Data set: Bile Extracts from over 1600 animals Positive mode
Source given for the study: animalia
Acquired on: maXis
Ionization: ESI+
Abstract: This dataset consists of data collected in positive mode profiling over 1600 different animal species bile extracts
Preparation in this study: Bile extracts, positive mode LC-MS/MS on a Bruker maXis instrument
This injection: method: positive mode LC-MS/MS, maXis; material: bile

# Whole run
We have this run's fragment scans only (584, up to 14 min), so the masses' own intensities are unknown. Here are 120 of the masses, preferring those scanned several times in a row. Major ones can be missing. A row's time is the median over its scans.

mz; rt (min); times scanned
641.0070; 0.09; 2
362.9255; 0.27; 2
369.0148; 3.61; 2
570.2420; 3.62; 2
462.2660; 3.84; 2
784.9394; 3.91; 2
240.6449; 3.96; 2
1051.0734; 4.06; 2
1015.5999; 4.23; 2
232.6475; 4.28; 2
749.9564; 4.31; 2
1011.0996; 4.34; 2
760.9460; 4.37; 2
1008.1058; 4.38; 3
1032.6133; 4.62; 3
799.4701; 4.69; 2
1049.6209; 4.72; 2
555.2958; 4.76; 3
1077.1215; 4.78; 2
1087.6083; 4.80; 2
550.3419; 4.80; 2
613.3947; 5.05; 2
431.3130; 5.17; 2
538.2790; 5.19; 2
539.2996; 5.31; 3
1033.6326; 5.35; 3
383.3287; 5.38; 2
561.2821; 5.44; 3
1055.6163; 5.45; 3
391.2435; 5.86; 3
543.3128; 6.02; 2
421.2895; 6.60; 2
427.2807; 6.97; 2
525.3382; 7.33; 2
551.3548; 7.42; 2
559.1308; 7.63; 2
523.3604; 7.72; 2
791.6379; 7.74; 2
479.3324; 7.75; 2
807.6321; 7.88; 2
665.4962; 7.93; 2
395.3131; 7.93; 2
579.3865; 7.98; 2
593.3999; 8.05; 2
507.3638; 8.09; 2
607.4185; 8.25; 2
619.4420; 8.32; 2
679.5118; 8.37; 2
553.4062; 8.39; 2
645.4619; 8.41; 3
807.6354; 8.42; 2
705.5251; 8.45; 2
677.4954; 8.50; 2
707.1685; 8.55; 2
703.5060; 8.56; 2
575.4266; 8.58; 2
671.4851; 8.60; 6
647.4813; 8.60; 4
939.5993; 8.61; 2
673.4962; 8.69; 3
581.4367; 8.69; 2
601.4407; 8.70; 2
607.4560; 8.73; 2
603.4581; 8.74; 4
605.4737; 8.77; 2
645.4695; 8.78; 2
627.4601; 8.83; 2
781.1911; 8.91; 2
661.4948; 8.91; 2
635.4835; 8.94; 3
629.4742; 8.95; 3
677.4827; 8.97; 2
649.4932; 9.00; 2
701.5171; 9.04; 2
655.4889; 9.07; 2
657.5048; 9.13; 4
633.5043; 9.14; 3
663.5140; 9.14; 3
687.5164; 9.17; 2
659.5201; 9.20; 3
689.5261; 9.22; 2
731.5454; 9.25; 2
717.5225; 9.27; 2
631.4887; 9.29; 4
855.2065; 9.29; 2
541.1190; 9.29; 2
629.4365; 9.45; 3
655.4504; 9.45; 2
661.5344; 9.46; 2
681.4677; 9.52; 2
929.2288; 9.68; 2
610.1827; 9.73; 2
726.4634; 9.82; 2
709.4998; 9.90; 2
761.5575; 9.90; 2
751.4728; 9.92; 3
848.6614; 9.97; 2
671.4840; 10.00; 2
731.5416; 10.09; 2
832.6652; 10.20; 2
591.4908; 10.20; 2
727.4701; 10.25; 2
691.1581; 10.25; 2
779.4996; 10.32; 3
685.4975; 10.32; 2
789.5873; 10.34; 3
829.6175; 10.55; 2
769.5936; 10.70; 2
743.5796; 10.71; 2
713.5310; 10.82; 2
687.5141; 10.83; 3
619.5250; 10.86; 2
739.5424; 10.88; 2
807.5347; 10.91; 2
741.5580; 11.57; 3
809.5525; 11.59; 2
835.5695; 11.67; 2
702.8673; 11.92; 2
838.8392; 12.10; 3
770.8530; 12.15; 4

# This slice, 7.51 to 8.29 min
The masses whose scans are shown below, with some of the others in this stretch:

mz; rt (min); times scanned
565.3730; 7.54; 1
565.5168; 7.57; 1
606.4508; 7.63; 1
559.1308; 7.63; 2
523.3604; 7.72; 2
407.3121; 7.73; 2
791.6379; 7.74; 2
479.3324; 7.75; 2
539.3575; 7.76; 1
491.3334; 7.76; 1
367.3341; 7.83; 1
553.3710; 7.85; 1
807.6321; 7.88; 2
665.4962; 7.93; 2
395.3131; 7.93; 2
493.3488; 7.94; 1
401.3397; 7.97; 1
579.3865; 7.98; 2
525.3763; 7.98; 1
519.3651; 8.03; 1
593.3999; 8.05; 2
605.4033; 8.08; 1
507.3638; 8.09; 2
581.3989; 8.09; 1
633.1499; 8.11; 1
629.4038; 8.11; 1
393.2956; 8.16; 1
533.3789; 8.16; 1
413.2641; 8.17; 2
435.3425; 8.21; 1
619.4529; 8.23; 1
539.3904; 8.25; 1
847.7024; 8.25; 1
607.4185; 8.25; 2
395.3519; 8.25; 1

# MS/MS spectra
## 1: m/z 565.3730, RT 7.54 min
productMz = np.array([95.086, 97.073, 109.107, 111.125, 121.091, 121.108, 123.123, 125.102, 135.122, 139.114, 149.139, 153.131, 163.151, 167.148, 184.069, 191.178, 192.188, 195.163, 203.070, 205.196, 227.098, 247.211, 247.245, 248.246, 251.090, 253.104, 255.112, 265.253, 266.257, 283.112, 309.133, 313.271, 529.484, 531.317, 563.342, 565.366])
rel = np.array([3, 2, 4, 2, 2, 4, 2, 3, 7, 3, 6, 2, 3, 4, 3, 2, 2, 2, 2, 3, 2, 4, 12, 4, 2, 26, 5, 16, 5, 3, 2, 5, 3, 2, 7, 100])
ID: By mass alone: 149.139 C5H17N4O+, 95.086 C7H11+. No confident formula. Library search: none.

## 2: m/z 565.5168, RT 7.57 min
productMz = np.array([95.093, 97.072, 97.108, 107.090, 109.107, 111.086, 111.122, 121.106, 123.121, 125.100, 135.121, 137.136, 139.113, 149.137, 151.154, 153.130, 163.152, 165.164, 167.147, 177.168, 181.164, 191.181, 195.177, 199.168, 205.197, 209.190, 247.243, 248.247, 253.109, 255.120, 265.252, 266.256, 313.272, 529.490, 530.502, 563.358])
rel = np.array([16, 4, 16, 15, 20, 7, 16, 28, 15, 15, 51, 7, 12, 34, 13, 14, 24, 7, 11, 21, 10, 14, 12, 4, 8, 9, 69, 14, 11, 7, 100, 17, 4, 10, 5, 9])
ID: Ion formula C36H69O4+; adduct and structure open. A better scan would help confirm this. Some main peaks are unassigned, so the spectrum may be mixed.

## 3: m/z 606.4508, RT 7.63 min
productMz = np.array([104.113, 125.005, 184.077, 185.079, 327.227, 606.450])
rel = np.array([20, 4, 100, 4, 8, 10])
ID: Tentatively the lipid PC O-24:1 (C32H64NO7P, [M+H]+). A better scan would help confirm this. Confidence 0.66.
Peak assignments:
m/z 184.077 C12H10NO+
m/z 327.227 C15H36O5P+
m/z 606.450 C32H65NO7P+ precursor

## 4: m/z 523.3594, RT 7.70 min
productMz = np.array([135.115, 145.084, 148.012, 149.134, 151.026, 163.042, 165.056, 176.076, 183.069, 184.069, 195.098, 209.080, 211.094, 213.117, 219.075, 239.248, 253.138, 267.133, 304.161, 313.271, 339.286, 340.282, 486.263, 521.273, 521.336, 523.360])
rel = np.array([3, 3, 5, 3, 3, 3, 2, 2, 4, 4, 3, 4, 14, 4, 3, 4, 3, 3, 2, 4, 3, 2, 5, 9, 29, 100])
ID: Ion formula C28H52NaO7+; adduct and structure open. A better scan would help confirm this.

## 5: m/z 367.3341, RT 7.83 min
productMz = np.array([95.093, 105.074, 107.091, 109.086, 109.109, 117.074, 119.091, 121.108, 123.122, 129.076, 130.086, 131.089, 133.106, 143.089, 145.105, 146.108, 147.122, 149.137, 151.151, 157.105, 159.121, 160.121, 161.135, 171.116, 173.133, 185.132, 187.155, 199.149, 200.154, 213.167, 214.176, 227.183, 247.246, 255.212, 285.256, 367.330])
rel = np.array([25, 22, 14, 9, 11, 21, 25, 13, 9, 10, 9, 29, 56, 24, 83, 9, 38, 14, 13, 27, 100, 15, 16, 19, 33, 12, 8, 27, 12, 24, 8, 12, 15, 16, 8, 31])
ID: Ion formula probably C27H43+. Some main peaks are unassigned, so the spectrum may be mixed.

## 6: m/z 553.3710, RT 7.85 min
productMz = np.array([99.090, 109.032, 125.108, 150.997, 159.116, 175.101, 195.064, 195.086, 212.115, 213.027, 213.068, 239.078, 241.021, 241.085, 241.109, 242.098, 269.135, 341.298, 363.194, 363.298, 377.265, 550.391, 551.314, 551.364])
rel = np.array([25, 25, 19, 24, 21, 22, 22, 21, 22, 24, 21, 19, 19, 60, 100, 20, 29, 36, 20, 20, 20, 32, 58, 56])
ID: By mass alone: 125.108 C7H13N2+, 99.090 C5H11N2+. No confident formula. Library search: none.

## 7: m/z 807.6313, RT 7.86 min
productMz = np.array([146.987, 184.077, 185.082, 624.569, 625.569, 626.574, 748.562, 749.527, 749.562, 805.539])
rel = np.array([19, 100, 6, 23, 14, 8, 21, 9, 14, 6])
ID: Ion formula probably C47H88N2O6P+. A better scan would help confirm this. Confidence 0.70.
Peak assignments:
m/z 184.077 C12H10NO+
m/z 624.569 C42H74NO2+
m/z 748.562 C44H79NO6P+ (loss of C3H9N)
m/z 749.562 C43H78N2O6P+ (loss of C4H10)

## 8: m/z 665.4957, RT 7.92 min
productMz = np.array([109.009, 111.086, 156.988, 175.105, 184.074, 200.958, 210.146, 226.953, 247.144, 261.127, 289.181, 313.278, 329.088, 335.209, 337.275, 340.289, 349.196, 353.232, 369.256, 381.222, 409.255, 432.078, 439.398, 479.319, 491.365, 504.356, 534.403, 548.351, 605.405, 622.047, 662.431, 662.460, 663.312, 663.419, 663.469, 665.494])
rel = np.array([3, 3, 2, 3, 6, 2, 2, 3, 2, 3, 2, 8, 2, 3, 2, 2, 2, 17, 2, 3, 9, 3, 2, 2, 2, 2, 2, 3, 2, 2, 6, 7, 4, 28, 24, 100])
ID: Ion formula probably C37H70NaO8+. A better scan would help confirm this.

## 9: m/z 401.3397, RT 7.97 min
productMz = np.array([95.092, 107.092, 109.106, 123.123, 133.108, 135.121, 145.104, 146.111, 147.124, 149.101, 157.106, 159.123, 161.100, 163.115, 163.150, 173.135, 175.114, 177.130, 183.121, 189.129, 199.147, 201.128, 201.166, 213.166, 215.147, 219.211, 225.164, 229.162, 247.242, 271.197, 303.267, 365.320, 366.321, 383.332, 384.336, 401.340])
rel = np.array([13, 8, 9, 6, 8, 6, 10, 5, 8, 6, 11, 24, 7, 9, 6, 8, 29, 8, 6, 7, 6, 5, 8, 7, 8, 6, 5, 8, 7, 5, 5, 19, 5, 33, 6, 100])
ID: Ion formula C27H45O2+; adduct and structure open.

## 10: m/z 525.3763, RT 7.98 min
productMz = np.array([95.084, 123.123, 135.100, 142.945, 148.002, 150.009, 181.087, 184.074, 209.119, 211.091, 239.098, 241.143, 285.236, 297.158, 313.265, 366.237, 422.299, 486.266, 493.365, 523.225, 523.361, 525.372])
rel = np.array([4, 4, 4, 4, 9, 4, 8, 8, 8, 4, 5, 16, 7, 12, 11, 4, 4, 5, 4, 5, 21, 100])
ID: Ion formula probably C26H55NO7P+. What was isolated is the M+1 isotope of that ion. Confidence 0.53.

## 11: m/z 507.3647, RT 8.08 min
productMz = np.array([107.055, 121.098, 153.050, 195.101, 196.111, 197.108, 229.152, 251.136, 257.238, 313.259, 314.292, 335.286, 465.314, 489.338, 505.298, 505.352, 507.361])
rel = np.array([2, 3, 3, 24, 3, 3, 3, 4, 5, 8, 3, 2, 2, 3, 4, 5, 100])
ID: Ion formula C28H52NaO6+; adduct and structure open. A better scan would help confirm this.

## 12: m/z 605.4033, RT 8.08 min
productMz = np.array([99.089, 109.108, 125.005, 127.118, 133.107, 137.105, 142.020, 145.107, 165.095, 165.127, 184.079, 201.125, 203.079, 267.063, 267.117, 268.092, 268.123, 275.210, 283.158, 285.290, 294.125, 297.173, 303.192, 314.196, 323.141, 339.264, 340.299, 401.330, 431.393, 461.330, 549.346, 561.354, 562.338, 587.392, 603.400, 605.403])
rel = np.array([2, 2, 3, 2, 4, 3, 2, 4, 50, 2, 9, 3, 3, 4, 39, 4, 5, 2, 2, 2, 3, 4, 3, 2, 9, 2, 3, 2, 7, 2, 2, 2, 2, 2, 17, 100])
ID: Ion formula probably C35H57O8+. This ion alone may not settle the call.

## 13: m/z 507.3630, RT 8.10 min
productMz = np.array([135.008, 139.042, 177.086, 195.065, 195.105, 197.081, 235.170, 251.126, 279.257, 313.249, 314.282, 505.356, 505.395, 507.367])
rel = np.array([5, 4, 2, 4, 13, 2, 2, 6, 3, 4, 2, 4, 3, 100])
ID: Ion formula C28H52NaO6+; adduct and structure open. A better scan would help confirm this.

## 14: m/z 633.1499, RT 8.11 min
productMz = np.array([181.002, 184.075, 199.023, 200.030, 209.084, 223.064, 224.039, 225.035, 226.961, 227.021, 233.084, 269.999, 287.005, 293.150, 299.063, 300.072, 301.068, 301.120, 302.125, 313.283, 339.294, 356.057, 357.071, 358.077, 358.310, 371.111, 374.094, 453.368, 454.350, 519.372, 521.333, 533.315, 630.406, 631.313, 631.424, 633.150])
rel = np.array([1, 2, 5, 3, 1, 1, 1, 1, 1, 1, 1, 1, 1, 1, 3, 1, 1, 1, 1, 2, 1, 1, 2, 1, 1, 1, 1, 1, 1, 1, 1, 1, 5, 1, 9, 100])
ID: Likely siloxane background ion. A better scan would help confirm this. Confidence 0.93.

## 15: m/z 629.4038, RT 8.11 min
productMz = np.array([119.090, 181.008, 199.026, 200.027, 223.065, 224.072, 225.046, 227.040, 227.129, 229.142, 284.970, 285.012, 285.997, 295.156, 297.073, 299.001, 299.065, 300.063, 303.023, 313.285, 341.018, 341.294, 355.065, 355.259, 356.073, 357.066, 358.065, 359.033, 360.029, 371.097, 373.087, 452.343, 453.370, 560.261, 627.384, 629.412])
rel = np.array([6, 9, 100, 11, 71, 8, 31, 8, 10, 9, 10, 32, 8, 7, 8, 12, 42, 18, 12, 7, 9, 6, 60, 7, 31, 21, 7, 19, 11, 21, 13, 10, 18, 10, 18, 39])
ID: Likely siloxane background ion. Confidence 0.95.

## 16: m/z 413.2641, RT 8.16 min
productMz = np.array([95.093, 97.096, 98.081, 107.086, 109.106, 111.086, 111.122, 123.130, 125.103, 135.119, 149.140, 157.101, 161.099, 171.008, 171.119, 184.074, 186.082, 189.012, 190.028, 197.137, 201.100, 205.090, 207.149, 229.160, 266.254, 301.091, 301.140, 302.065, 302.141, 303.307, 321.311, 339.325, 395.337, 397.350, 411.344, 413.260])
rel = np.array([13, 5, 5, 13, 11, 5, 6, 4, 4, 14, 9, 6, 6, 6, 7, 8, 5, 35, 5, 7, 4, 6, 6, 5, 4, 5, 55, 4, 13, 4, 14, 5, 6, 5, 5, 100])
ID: By mass alone: 149.140 C5H17N4O+, 107.086 C8H11+. No confident formula. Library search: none.

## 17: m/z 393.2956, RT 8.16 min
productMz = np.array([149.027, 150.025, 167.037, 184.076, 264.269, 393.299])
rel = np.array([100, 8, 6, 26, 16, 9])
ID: Ion formula probably C22H42NaO4+. A better scan would help confirm this. Some main peaks are unassigned, so the spectrum may be mixed.

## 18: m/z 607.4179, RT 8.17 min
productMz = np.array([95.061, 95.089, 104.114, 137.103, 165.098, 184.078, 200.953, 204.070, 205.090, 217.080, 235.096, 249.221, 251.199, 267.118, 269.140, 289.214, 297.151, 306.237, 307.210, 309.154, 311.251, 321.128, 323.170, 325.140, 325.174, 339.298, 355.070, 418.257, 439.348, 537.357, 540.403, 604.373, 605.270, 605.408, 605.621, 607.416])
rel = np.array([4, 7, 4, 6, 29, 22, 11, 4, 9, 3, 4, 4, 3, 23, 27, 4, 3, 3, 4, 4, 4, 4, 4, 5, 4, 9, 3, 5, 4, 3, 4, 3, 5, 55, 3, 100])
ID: Ion formula probably C35H59O8+. A better scan would help confirm this.

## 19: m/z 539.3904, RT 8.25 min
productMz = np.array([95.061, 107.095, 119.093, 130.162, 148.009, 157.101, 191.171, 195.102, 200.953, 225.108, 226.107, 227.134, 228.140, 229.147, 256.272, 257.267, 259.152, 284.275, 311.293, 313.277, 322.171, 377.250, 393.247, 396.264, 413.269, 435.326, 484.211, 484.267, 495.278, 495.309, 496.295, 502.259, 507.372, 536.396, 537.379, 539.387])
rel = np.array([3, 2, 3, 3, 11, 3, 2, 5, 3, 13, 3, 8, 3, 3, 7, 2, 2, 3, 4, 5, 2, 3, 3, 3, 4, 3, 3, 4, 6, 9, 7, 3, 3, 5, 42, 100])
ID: By mass alone: 157.101 C12H13+, 95.061 C5H7N2+. No confident formula. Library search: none.

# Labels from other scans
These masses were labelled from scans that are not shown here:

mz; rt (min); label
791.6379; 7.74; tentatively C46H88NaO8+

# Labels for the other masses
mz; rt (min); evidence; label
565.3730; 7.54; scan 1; not assigned
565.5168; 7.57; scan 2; probably C36H69O4+ (the spectrum may be mixed)
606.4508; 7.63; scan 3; tentatively PC O-24:1, C32H64NO7P [M+H]+
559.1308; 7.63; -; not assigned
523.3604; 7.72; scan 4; probably C28H52NaO7+
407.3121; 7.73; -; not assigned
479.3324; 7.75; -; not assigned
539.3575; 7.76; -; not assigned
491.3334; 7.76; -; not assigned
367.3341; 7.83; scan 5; tentatively C27H43+ (the spectrum may be mixed)
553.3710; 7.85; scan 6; not assigned
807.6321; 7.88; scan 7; tentatively C47H88N2O6P+
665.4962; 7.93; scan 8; tentatively C37H70NaO8+
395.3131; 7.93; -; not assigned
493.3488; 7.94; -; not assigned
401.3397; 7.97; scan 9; probably C27H45O2+
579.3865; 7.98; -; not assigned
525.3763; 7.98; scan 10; perhaps an isotope peak of C26H55NO7P+
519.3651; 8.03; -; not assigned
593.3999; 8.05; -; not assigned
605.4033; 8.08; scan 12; tentatively C35H57O8+
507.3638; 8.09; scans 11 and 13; probably C28H52NaO6+
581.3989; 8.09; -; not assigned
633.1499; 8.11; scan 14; probably a siloxane background ion
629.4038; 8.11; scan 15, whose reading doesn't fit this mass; not assigned
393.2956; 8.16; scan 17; tentatively C22H42NaO4+ (the spectrum may be mixed)
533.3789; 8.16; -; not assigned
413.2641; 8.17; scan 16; not assigned
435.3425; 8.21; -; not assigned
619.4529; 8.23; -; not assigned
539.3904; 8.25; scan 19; not assigned
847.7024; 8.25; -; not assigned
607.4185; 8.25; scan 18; tentatively C35H59O8+
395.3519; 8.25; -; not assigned